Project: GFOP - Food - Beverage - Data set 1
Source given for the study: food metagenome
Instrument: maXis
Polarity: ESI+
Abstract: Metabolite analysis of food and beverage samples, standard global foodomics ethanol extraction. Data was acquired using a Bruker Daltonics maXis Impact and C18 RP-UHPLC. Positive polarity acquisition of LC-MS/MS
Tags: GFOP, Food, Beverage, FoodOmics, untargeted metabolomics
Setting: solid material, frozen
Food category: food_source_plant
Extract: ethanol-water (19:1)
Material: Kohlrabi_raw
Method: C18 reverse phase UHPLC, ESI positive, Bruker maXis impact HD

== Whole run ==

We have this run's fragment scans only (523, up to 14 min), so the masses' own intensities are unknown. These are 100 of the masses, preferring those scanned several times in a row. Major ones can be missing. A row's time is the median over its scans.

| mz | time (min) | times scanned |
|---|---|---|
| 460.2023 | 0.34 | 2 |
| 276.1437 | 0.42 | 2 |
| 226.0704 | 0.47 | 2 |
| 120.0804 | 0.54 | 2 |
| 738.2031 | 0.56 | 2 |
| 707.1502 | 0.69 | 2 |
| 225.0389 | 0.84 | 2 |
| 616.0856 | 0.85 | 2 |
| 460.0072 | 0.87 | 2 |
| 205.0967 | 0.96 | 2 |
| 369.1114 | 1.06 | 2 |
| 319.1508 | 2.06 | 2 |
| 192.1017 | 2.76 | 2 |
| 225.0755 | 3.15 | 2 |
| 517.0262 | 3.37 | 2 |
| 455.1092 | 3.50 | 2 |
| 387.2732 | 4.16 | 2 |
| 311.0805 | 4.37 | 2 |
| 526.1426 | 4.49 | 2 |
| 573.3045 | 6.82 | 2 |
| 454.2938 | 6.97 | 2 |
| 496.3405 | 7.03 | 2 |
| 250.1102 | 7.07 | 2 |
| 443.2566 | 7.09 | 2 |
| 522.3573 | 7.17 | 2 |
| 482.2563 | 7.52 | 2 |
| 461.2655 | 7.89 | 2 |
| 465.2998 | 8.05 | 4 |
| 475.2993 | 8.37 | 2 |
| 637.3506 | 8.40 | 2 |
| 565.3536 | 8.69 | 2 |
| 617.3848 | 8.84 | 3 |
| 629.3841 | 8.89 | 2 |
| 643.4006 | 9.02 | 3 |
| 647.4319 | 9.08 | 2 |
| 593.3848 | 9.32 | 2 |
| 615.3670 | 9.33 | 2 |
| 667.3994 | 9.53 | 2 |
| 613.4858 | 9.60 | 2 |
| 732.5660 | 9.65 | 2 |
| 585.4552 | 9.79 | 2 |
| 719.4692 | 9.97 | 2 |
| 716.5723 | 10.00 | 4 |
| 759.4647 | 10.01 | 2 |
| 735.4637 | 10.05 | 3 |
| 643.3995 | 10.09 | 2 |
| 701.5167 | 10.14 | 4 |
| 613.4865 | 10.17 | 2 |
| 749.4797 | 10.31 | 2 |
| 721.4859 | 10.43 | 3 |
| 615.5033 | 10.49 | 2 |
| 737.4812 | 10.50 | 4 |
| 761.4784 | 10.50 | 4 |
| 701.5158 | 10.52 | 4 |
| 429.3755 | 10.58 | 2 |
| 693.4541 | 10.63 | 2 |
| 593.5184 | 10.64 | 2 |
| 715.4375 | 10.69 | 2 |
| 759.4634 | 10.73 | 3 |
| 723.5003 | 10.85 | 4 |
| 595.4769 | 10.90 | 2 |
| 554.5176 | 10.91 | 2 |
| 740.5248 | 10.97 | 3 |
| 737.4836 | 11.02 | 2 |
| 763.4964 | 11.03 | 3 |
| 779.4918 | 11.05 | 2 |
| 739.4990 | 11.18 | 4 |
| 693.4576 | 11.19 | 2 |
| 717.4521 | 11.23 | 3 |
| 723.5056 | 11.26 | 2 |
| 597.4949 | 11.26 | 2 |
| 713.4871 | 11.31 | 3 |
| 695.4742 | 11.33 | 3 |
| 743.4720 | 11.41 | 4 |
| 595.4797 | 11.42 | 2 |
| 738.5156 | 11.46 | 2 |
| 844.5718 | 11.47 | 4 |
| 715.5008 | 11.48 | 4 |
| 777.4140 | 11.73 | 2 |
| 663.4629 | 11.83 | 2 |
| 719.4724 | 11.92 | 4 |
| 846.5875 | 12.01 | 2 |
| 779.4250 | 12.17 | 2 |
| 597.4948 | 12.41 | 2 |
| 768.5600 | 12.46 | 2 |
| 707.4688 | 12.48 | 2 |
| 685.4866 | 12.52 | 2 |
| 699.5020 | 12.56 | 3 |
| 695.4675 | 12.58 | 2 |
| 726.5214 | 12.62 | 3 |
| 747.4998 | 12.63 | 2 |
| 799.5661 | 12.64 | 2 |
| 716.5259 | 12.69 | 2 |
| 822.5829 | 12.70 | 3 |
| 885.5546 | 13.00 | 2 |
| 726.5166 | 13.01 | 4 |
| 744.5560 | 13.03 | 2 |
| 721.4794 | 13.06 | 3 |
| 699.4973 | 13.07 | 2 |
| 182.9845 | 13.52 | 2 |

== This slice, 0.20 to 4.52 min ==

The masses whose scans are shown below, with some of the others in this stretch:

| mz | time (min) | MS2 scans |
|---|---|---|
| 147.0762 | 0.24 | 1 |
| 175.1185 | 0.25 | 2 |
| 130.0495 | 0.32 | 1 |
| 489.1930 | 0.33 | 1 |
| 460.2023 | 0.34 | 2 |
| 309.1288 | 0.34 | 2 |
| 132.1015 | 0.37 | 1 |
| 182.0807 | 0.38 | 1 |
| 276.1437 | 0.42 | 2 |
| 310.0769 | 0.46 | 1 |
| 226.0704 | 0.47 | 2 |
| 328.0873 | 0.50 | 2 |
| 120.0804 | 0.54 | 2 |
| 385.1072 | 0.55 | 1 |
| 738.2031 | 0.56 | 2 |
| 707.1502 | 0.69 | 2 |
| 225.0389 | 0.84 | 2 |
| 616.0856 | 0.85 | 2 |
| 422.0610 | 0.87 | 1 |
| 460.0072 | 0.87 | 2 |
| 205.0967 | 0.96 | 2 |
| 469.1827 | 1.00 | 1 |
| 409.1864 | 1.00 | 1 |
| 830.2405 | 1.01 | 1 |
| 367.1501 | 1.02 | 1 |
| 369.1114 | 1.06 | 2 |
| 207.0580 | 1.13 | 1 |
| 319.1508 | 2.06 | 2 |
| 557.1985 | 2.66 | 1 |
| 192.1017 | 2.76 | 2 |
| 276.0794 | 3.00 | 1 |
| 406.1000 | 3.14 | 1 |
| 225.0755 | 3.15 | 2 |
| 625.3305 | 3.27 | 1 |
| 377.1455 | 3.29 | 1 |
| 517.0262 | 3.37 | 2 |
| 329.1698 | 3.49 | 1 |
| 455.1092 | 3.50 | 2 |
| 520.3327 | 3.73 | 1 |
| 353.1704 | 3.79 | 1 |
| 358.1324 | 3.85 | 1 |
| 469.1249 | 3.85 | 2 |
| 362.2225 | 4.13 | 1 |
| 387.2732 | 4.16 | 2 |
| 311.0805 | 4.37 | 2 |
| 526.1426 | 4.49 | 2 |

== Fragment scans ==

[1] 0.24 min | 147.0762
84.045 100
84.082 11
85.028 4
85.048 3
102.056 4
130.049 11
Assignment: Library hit: Glutamine; C5H10N2O3; [M+H]+; N=C(O)CCC(N)C(=O)O.
Peaks:
  m/z 130.049 C5H8NO3+ (NH3 lost)
  m/z 102.056 C4H8NO2+ (CH3NO lost)
  m/z 85.028 C4H5O2+ (CH6N2O lost)
  m/z 84.045 C4H6NO+ (CH5NO2 lost)

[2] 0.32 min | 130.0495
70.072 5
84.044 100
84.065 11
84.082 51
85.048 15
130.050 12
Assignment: Appears at about the same time as scan 1, and together they fit one molecule, C5H10N2O3, as [M+H]+ there and [M+H-NH3]+ here. So this ion is probably C5H8NO3+.
Ranked candidates for C5H7NO3 [M+H]+:
  Pyroglutamic acid, O=C1CCC(C(=O)O)N1, p=0.11
  other, p=0.89
Peaks:
  m/z 130.050 precursor
  m/z 84.044 C4H6NO+ (CH2O2 lost)

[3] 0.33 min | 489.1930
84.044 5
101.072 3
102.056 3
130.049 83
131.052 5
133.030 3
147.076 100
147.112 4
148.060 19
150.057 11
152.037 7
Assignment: By mass alone: 147.076 C5H11N2O3+, 130.049 C5H8NO3+, 84.044 C4H6NO+.

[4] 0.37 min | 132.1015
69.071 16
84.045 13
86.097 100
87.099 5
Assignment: [M+H]+ of C6H13NO2; a weak lead is Leucine, CC(C)CC(N)C(=O)O or something close to it. (p = 0.63).
Peaks:
  m/z 86.097 C5H12N+ (CH2O2 lost)
  m/z 84.045 C4H6NO+
  m/z 69.071 C5H9+ (CH5NO2 lost)

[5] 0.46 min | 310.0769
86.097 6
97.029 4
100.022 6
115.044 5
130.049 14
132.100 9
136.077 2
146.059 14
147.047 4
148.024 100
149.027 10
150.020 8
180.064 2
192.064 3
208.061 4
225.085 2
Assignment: Neutral losses: C6H10O5 to 148.024. By mass alone: 86.097 C5H12N+.

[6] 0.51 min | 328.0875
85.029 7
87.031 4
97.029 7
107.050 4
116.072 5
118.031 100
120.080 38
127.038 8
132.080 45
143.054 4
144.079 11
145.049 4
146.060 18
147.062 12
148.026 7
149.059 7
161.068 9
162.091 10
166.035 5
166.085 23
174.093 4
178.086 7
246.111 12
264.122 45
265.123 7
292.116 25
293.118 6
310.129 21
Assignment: By mass alone: 120.080 C8H10N+, 97.029 C5H5O2+, 85.029 C4H5O2+.

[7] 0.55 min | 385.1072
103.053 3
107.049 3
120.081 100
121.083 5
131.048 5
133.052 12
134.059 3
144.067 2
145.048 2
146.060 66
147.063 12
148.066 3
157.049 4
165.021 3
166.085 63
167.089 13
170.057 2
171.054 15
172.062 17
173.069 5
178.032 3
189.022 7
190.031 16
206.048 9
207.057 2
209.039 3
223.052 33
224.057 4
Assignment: Neutral losses: C6H10O5 to 223.052. By mass alone: 120.081 C8H10N+.

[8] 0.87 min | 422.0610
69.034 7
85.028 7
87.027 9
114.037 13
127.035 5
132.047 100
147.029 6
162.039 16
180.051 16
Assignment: [M+H]+ of C12H23NO9S3, probably 4-Methylthiobutyl glucosinolate, CSCCCCC(=NOS(=O)(=O)O)SC1OC(CO)C(O)C(O)C1O. (p = 0.78).
Ranked candidates for C12H23NO9S3 [M+H]+:
  4-Methylthiobutyl glucosinolate, CSCCCCC(=NOS(=O)(=O)O)SC1OC(CO)C(O)C(O)C1O, p=0.78
  other, p=0.22
Peaks:
  m/z 162.039 C5H8NO5+
  m/z 132.047 C5H10NOS+
  m/z 114.037 C5H8NS+
  m/z 87.027 C4H7S+
  m/z 85.028 C4H5O2+
  m/z 69.034 C4H5O+

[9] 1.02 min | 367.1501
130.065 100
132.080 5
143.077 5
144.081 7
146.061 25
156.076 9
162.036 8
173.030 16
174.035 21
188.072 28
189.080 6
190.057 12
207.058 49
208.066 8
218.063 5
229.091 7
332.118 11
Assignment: [M+H]+ of C17H22N2O7; a weak lead is 1-beta-D-Glucopyranosyl-L-tryptophan, NC(Cc1cn(C2OC(CO)C(O)C(O)C2O)c2ccccc12)C(=O)O or something close to it. A better scan would help confirm this. (p = 0.70).
Peaks:
  m/z 144.081 C10H10N+
  m/z 130.065 C9H8N+

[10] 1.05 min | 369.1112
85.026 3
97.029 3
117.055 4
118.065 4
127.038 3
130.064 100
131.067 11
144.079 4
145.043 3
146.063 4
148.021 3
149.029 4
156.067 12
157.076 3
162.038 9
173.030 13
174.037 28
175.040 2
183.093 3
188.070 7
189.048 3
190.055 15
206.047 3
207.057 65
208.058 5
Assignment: Ion formula C16H21N2O6S+; adduct and structure open.

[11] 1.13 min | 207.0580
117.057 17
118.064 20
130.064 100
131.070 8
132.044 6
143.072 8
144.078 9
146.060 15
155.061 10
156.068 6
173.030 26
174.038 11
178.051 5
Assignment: Best ion formula, uncertain: C10H11N2OS+. A better scan would help confirm this.

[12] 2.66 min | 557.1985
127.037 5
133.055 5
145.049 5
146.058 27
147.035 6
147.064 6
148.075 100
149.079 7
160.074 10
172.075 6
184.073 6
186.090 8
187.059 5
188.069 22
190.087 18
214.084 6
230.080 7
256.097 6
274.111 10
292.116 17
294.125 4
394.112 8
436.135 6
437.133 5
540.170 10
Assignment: Best ion formula, uncertain: C26H27F6N4O3+. (p = 0.53).
Peaks:
  m/z 540.170 C26H24F6N3O3+ (NH3 lost)
  m/z 437.133 C24H19F6O+ (C2H8N4O2 lost)
  m/z 256.097 C15H14NO3+
  m/z 214.084 C11H11F3N+
  m/z 172.075 C11H10NO+
  m/z 148.075 C9H10NO+
  m/z 146.058 C7H6N4+•

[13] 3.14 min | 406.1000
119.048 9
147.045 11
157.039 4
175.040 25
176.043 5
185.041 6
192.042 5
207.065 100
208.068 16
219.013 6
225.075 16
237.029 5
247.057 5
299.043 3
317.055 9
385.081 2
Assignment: Candidate ion formulas, none certain: C14H21N3O9P+, score 0.09.

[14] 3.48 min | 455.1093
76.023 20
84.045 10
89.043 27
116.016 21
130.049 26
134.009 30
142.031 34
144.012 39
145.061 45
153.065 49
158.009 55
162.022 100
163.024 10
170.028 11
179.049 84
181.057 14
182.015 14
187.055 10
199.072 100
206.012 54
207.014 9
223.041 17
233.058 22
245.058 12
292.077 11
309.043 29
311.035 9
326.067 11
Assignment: Neutral losses: C5H7NO3 to 326.067. By mass alone: 130.049 C5H8NO3+, 84.045 C4H6NO+.

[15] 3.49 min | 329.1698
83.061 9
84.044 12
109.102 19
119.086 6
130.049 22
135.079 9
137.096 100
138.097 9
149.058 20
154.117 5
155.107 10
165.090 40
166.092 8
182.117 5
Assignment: By mass alone: 119.086 C9H11+, 109.102 C8H13+, 84.044 C4H6NO+, 83.061 C4H7N2+.

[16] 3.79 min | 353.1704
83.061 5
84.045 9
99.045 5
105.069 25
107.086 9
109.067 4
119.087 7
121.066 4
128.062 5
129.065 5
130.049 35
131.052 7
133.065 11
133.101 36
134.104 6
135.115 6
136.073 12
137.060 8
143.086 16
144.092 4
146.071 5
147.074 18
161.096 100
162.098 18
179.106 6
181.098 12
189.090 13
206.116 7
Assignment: Likely formula C17H24N2O6 ([M+H]+, ion C17H25N2O6+). (p = 0.70).
Peaks:
  m/z 189.090 C12H13O2+ (C5H12N2O4 lost)
  m/z 181.098 C9H13N2O2+ (C8H12O4 lost)
  m/z 179.106 C11H15O2+ (C6H10N2O4 lost)
  m/z 161.096 C11H13O+ (C6H12N2O5 lost)
  m/z 143.086 C11H11+
  m/z 137.060 C8H9O2+
  m/z 133.101 C10H13+
  m/z 133.065 C9H9O+
  m/z 130.049 C5H8NO3+
  m/z 129.065 C5H9N2O2+
  m/z 107.086 C8H11+
  m/z 105.069 C8H9+
  m/z 84.045 C4H6NO+
  m/z 83.061 C4H7N2+

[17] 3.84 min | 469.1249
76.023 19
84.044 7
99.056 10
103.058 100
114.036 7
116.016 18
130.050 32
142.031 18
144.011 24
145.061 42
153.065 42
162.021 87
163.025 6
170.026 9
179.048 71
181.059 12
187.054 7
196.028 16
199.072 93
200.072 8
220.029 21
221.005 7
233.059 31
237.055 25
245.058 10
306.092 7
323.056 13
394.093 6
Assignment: Likely formula C16H28N4O6S3 ([M+H]+, ion C16H29N4O6S3+). (p = 0.70). Likely class: Carboxylic acids and derivatives.
Peaks:
  m/z 394.093 C14H24N3O4S3+ (C2H5NO2 lost)
  m/z 323.056 C11H19N2O3S3+ (C5H10N2O3 lost)
  m/z 306.092 C14H16N3O3S+
  m/z 245.058 C9H13N2O4S+
  m/z 220.029 C7H10NO5S+
  m/z 200.072 C12H10NO2+
  m/z 199.072 C8H11N2O4+
  m/z 196.028 C5H10NO5S+
  m/z 153.065 C7H9N2O2+
  m/z 145.061 C5H9N2O3+
  m/z 144.011 C5H6NO2S+
  m/z 142.031 C6H8NOS+
  m/z 130.050 C5H8NO3+
  m/z 116.016 C4H6NOS+
  m/z 103.058 C5H11S+
  m/z 99.056 C4H7N2O+
  m/z 84.044 C4H6NO+
  m/z 76.023 C2H6NS+

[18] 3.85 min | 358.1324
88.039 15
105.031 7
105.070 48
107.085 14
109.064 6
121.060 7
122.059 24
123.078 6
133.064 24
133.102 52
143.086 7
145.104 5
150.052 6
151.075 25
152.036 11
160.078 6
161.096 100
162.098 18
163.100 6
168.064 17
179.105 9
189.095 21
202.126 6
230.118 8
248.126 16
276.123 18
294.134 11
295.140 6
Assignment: By mass alone: 143.086 C11H11+, 133.102 C10H13+, 105.070 C8H9+, 88.039 C3H6NO2+.

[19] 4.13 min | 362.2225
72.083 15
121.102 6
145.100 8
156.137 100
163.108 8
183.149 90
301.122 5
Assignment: Candidate ion formulas, none certain: C23H28N3O+, score 0.81. The first would be C23H27N3O as [M+H]+. Assuming C23H28N3O+: fragment formulas: 183.149 C10H19N2O+, 156.137 C9H18NO+, 145.100 C11H13+, 121.102 C9H13+.

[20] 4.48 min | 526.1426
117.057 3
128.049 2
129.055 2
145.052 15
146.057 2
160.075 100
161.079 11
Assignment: Unknown.

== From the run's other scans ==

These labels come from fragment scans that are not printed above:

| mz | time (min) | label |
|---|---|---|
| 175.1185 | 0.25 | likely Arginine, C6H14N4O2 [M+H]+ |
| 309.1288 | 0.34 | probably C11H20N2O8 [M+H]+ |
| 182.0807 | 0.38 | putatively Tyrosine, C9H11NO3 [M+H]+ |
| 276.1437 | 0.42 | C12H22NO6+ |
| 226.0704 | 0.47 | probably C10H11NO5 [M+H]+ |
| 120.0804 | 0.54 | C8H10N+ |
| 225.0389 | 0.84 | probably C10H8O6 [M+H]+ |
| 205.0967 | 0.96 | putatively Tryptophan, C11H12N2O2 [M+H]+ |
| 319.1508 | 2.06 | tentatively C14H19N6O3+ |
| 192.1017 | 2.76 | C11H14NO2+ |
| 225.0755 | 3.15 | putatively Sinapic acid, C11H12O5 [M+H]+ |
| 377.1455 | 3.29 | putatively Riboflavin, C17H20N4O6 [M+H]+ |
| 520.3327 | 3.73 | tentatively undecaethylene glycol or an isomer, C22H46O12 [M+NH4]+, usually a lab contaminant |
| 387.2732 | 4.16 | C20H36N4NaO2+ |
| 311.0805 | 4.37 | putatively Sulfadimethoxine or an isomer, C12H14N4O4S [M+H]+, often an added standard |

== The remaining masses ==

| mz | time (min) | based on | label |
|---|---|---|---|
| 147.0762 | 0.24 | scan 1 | putatively Glutamine, C5H10N2O3 [M+H]+ |
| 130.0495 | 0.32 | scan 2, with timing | probably [M+H-NH3]+ of the molecule that gives 147.0762 (putatively Glutamine) |
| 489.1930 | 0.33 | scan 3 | unassigned |
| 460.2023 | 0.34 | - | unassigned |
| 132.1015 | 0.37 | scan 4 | tentatively Leucine or an isomer, C6H13NO2 [M+H]+ |
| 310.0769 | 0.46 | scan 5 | unassigned |
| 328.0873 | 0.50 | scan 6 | unassigned |
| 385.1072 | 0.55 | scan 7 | unassigned |
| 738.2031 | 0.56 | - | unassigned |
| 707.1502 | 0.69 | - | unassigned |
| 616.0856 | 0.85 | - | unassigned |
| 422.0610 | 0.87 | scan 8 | likely 4-Methylthiobutyl glucosinolate, C12H23NO9S3 [M+H]+ |
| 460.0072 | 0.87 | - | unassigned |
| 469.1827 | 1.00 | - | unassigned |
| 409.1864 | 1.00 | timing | probably [2M+H]+ of the molecule that gives 205.0967 (putatively Tryptophan) |
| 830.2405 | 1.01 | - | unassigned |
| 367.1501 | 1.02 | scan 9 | tentatively 1-beta-D-Glucopyranosyl-L-tryptophan or an isomer, C17H22N2O7 [M+H]+ |
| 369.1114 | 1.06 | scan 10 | probably C16H21N2O6S+ |
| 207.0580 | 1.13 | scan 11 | tentatively C10H11N2OS+ |
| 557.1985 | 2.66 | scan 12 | tentatively C26H27F6N4O3+ |
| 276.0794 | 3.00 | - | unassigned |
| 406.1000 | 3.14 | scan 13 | unassigned |
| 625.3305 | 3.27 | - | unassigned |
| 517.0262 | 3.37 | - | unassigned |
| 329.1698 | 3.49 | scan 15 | unassigned |
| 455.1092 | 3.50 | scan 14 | unassigned |
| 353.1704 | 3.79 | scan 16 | probably C17H24N2O6 [M+H]+ |
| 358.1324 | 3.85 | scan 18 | unassigned |
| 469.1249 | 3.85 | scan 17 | probably C16H28N4O6S3 [M+H]+ |
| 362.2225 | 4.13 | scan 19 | unassigned |
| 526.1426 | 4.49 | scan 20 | unassigned |

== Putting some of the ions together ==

- At 0.24 min, 2 masses probably come from one molecule, putatively Glutamine (C5H10N2O3): 147.0762 [M+H]+ and 130.0495 [M+H-NH3]+.
- At 0.96 min, 2 masses probably come from one molecule, putatively Tryptophan (C11H12N2O2): 205.0967 [M+H]+ and 409.1864 [2M+H]+.